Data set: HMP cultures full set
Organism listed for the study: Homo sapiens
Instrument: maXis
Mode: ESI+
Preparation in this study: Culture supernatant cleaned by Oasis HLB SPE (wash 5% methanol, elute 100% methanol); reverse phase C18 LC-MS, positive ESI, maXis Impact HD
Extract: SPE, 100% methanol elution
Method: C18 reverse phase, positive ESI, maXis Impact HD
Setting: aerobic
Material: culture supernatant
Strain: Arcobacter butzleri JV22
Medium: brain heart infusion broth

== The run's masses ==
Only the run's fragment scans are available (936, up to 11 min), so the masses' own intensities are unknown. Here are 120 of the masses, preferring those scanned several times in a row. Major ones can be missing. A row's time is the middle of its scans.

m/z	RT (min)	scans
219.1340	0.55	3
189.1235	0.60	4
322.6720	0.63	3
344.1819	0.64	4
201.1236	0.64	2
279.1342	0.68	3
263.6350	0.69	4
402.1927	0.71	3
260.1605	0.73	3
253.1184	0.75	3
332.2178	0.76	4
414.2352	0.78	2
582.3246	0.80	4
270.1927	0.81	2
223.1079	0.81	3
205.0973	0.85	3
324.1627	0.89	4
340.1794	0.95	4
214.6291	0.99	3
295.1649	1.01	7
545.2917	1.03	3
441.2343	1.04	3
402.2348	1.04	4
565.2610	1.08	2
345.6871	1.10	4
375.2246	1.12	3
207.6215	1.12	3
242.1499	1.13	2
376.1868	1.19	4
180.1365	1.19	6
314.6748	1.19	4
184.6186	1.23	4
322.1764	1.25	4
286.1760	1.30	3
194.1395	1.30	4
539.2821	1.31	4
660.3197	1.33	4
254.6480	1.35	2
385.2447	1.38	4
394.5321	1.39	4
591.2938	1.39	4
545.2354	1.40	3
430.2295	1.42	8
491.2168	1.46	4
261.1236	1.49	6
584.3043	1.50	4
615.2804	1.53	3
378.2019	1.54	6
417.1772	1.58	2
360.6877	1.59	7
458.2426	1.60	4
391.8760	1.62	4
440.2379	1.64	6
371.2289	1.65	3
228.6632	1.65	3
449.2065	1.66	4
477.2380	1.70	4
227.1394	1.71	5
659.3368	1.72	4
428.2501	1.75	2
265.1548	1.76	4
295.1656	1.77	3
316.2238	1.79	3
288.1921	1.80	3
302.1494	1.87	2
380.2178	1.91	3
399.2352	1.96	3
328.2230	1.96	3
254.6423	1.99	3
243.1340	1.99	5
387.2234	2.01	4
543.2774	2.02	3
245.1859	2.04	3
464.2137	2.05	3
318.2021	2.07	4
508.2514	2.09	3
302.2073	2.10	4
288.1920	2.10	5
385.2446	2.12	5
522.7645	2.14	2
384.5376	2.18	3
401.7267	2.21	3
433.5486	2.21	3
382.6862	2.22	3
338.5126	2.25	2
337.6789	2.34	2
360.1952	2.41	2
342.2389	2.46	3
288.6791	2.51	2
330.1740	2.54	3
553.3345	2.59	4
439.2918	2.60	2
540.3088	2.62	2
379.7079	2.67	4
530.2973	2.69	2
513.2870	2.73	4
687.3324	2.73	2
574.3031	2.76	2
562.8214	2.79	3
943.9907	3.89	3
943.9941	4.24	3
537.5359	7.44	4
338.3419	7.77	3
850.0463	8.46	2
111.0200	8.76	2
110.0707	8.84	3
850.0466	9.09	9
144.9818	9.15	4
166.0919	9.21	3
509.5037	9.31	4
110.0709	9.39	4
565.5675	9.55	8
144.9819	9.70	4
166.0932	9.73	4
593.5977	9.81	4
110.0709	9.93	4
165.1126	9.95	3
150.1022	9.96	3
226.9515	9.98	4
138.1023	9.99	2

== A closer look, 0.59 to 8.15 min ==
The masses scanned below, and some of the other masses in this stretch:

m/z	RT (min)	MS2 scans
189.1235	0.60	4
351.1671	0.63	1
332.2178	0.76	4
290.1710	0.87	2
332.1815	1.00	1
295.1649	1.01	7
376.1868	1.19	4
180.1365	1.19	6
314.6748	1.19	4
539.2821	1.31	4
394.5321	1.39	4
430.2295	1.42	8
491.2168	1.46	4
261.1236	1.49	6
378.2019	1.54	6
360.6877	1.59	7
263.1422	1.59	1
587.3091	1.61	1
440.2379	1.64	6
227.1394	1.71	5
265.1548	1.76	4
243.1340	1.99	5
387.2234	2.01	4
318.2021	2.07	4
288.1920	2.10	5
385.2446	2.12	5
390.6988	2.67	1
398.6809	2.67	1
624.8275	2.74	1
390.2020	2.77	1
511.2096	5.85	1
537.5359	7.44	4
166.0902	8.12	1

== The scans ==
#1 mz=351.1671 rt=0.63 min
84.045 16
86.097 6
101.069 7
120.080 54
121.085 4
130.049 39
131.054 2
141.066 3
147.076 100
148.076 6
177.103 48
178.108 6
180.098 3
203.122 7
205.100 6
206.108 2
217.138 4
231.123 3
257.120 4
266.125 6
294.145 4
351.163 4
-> [M+H]+ of C16H22N4O5; probably Gly-Phe-Gln, NCC(=O)NC(Cc1ccccc1)C(=O)NC(CCC(N)=O)C(=O)O or a near isomer.
Peak assignments: 84.045 = C4H6NO+; 86.097 = C5H12N+; 120.080 = C8H10N+; 130.049 = C5H8NO3+; 147.076 = C5H11N2O3+; 148.076 = C9H10NO+; 177.103 = C10H13N2O+ loss of C6H10N2O4; 294.145 = C14H20N3O4+ loss of C2H3NO; 351.163 = precursor

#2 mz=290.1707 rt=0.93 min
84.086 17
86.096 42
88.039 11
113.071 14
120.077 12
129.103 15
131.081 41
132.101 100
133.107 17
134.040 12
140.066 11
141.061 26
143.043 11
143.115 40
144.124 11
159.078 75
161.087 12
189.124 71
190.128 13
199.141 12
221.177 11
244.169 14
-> C12H24N3O5+; most likely C12H23N3O5 as [M+H]+. No structure assigned.
Structure candidates for C12H23N3O5 [M+H]+, most likely first: Thr-Gly-Ile, CCC(C)C(NC(=O)CNC(=O)C(N)C(C)O)C(=O)O: 0.29; Thr-Gly-Leu, CC(C)CC(NC(=O)CNC(=O)C(N)C(C)O)C(=O)O: 0.08; other: 0.63
Peak assignments: 86.096 = C5H12N+; 88.039 = C3H6NO2+; 113.071 = C5H9N2O+ loss of C7H15NO4; 120.077 = C3H10N3O2+ loss of C9H14O3; 129.103 = C6H13N2O+ loss of C6H11NO4; 131.081 = C5H11N2O2+ loss of C7H13NO3; 132.101 = C6H14NO2+ loss of C6H10N2O3; 159.078 = C9H9N3+•; 189.124 = C8H17N2O3+ loss of C4H7NO2

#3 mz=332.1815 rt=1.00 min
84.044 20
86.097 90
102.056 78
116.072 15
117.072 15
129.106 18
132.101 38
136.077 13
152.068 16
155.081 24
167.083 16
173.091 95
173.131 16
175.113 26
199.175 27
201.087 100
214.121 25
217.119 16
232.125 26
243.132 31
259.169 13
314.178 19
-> C14H26N3O6+; most likely C14H25N3O6 as [M+H]+. No structure assigned.
Structure candidates for C14H25N3O6 [M+H]+, most likely first: Glu-Ala-Leu, CC(C)CC(NC(=O)C(C)NC(=O)C(N)CCC(=O)O)C(=O)O: 0.15; Ile-Glu-Ala, CCC(C)C(N)C(=O)NC(CCC(=O)O)C(=O)NC(C)C(=O)O: 0.09; Ala-Glu-Ile, CCC(C)C(NC(=O)C(CCC(=O)O)NC(=O)C(C)N)C(=O)O: 0.09; Glu-Ala-Ile, CCC(C)C(NC(=O)C(C)NC(=O)C(N)CCC(=O)O)C(=O)O: 0.05; other: 0.62
Peak assignments: 84.044 = C4H6NO+; 86.097 = C5H12N+; 102.056 = C4H8NO2+; 132.101 = C6H14NO2+; 155.081 = C7H11N2O2+ loss of C7H15NO4; 173.091 = C7H13N2O3+ loss of C7H13NO3; 173.131 = C13H17+; 175.113 = C12H15O+; 201.087 = C8H13N2O4+ loss of C6H13NO2; 217.119 = C9H17N2O4+ loss of C5H9NO2; 243.132 = C11H19N2O4+ loss of C3H7NO2

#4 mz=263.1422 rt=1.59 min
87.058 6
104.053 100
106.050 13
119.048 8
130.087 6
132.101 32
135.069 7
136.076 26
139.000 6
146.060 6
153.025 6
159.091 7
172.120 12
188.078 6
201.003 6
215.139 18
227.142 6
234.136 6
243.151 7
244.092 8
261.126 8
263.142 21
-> Precursor loses CH4S to 215.139. Low-mass fragments fit 130.087 C6H12NO2+, 106.050 C3H8NO3+. Ranked ion formulas (unconfirmed): C11H23N2O3S+, score 0.46. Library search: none.

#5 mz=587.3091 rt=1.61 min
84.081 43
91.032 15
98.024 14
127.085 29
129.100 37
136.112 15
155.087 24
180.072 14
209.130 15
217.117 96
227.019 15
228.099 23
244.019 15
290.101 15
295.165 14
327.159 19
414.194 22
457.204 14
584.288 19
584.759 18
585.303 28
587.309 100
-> Low-mass fragments fit 136.112 C9H14N+, 98.024 C4H4NO2+, 84.081 C5H10N+. Possible markers: 84.081 (lysine or pipecolate immonium). No formula scored well. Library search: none.

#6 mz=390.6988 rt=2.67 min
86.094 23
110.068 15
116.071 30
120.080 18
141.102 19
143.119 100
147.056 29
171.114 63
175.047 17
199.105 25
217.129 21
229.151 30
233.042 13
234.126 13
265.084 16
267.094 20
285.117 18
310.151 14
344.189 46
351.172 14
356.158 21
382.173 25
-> Low-mass fragments fit 143.119 C7H15N2O+, 120.080 C8H10N+, 116.071 C5H10NO2+. Possible markers: 120.080 (phenylalanine immonium). No formula scored well. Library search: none.

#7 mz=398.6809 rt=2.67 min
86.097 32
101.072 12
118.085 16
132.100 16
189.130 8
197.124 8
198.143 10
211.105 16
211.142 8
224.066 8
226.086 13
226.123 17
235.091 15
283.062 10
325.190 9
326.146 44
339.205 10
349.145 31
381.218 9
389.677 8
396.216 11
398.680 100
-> Low-mass fragments fit 118.085 C5H12NO2+, 101.072 C4H9N2O+, 86.097 C5H12N+. Possible markers: 86.097 (leucine or isoleucine immonium). No formula scored well. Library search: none.

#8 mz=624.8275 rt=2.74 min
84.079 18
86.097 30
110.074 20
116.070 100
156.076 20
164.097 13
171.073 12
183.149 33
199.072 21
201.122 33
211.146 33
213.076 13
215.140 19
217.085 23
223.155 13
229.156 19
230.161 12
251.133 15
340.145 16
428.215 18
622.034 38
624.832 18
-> Low-mass fragments fit 116.070 C5H10NO2+, 86.097 C5H12N+. Possible markers: 86.097 (leucine or isoleucine immonium). No formula scored well. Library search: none.

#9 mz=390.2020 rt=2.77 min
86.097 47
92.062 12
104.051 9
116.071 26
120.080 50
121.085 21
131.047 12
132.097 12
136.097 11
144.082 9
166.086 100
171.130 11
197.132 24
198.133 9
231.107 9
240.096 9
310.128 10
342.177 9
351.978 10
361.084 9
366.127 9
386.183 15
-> Best ion formula, uncertain: C20H28N3O5+.
Peak assignments: 86.097 = C5H12N+; 92.062 = C7H8+•; 116.071 = C5H10NO2+; 120.080 = C8H10N+; 131.047 = C7H5N3+•; 136.097 = C5H14NO3+; 166.086 = C9H12NO2+; 197.132 = C15H17+ loss of C5H11N3O5; 240.096 = C10H14N3O4+ loss of C10H14O

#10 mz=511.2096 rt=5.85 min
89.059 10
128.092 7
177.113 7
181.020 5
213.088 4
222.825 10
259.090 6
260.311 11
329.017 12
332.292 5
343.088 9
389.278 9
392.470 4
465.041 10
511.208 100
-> Best ion formula, uncertain: C30H32NaO6+. Another ion of the same compound would help confirm this.

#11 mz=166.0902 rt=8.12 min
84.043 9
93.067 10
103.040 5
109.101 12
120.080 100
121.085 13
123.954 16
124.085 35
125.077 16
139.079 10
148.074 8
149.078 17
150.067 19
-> Precursor loses HCN to 139.079. No formula scored well. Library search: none.

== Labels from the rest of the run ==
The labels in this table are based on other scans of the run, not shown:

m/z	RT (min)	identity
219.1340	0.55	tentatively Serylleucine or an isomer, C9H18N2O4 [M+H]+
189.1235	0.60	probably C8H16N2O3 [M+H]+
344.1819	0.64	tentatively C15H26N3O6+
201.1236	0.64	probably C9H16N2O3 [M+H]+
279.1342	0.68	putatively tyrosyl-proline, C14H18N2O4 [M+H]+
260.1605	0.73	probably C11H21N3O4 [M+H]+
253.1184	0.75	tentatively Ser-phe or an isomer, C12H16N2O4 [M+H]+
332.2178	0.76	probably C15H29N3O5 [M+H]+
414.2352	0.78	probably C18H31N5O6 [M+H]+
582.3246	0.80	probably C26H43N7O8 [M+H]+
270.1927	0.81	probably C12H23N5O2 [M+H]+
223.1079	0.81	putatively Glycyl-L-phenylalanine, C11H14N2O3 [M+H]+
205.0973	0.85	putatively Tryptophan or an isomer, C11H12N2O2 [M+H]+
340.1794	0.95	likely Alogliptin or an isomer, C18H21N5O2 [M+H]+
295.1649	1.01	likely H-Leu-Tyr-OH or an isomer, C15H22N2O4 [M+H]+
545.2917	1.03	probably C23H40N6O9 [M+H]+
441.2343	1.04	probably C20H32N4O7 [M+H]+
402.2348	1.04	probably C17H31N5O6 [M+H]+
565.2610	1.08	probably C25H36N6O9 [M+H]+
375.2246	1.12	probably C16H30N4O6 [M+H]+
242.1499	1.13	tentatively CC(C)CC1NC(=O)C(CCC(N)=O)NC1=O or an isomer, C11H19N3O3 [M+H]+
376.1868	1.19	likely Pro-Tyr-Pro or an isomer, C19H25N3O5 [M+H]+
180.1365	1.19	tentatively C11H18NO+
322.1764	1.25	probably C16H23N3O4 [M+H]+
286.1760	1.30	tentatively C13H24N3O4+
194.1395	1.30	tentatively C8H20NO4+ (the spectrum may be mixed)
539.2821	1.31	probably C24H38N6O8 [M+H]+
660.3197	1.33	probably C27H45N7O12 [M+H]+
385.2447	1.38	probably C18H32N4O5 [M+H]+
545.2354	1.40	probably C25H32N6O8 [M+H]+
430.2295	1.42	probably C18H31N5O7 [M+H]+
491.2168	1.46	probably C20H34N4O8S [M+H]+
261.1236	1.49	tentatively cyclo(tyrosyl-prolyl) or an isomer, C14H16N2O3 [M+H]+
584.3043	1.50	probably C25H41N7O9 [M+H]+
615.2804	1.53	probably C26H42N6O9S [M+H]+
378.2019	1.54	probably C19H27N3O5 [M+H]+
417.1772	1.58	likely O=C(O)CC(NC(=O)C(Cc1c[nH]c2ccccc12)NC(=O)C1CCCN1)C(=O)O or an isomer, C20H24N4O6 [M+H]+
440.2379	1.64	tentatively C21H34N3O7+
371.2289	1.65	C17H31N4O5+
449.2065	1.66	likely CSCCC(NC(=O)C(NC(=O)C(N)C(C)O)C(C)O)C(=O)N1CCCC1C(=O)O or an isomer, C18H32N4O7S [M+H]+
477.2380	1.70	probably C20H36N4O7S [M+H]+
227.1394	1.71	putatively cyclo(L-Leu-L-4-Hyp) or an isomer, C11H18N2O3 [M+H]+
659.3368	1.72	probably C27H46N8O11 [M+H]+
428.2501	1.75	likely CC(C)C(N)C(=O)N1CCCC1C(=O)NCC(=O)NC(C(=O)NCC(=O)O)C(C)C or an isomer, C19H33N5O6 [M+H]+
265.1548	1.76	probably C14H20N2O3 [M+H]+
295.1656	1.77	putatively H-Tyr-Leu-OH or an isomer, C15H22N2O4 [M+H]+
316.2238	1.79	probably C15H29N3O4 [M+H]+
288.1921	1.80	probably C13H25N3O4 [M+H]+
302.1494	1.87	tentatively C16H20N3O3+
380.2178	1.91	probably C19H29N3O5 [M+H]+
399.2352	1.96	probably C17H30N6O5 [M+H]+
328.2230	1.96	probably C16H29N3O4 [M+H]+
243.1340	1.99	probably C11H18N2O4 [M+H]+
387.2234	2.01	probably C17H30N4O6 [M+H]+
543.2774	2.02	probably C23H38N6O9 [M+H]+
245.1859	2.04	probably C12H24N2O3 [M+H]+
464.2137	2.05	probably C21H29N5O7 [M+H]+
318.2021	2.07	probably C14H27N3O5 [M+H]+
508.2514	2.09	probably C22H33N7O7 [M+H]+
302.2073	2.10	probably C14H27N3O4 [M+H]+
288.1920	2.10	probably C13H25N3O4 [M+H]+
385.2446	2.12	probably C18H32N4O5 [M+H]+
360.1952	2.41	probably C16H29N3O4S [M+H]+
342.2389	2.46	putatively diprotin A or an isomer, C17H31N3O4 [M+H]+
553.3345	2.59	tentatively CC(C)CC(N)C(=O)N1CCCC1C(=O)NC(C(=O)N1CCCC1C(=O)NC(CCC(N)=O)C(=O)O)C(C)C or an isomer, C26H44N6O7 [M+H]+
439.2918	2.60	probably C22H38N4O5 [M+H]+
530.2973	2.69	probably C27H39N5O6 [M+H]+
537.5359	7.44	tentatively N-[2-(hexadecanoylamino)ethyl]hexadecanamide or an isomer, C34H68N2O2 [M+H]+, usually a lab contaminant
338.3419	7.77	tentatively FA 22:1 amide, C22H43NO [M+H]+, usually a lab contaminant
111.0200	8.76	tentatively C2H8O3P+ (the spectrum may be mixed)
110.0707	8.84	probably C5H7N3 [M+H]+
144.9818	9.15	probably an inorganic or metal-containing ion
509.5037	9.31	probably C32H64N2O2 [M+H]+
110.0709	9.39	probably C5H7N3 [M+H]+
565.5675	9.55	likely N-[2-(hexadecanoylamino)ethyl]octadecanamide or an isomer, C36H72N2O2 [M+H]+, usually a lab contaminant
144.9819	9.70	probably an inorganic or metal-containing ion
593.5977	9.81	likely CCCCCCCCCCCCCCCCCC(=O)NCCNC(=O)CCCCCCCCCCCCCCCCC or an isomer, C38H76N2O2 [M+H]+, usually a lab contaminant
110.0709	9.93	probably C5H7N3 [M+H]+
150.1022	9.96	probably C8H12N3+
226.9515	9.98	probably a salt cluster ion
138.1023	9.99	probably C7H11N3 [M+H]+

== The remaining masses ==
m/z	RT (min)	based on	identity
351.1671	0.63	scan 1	likely Gly-Phe-Gln or an isomer, C16H22N4O5 [M+H]+
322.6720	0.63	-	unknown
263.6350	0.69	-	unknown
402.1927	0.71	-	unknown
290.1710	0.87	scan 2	probably C12H23N3O5 [M+H]+
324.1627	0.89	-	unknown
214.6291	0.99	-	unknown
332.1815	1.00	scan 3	probably C14H25N3O6 [M+H]+
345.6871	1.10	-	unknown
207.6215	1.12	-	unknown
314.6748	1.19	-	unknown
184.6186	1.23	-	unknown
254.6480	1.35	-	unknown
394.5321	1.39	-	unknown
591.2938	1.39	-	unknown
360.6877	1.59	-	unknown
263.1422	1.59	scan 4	unknown
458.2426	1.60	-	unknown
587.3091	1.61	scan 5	unknown
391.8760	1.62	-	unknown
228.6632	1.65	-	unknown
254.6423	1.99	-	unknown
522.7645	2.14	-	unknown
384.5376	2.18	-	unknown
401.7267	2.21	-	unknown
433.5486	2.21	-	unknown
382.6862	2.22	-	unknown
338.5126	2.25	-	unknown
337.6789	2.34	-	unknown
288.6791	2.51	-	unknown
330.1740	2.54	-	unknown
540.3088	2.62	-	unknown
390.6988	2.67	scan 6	unknown
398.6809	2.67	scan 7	unknown
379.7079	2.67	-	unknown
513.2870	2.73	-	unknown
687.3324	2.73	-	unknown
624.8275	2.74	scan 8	unknown
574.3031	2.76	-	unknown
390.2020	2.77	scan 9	tentatively C20H28N3O5+
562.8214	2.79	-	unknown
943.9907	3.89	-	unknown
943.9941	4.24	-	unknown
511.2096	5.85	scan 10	tentatively C30H32NaO6+
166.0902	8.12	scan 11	unknown
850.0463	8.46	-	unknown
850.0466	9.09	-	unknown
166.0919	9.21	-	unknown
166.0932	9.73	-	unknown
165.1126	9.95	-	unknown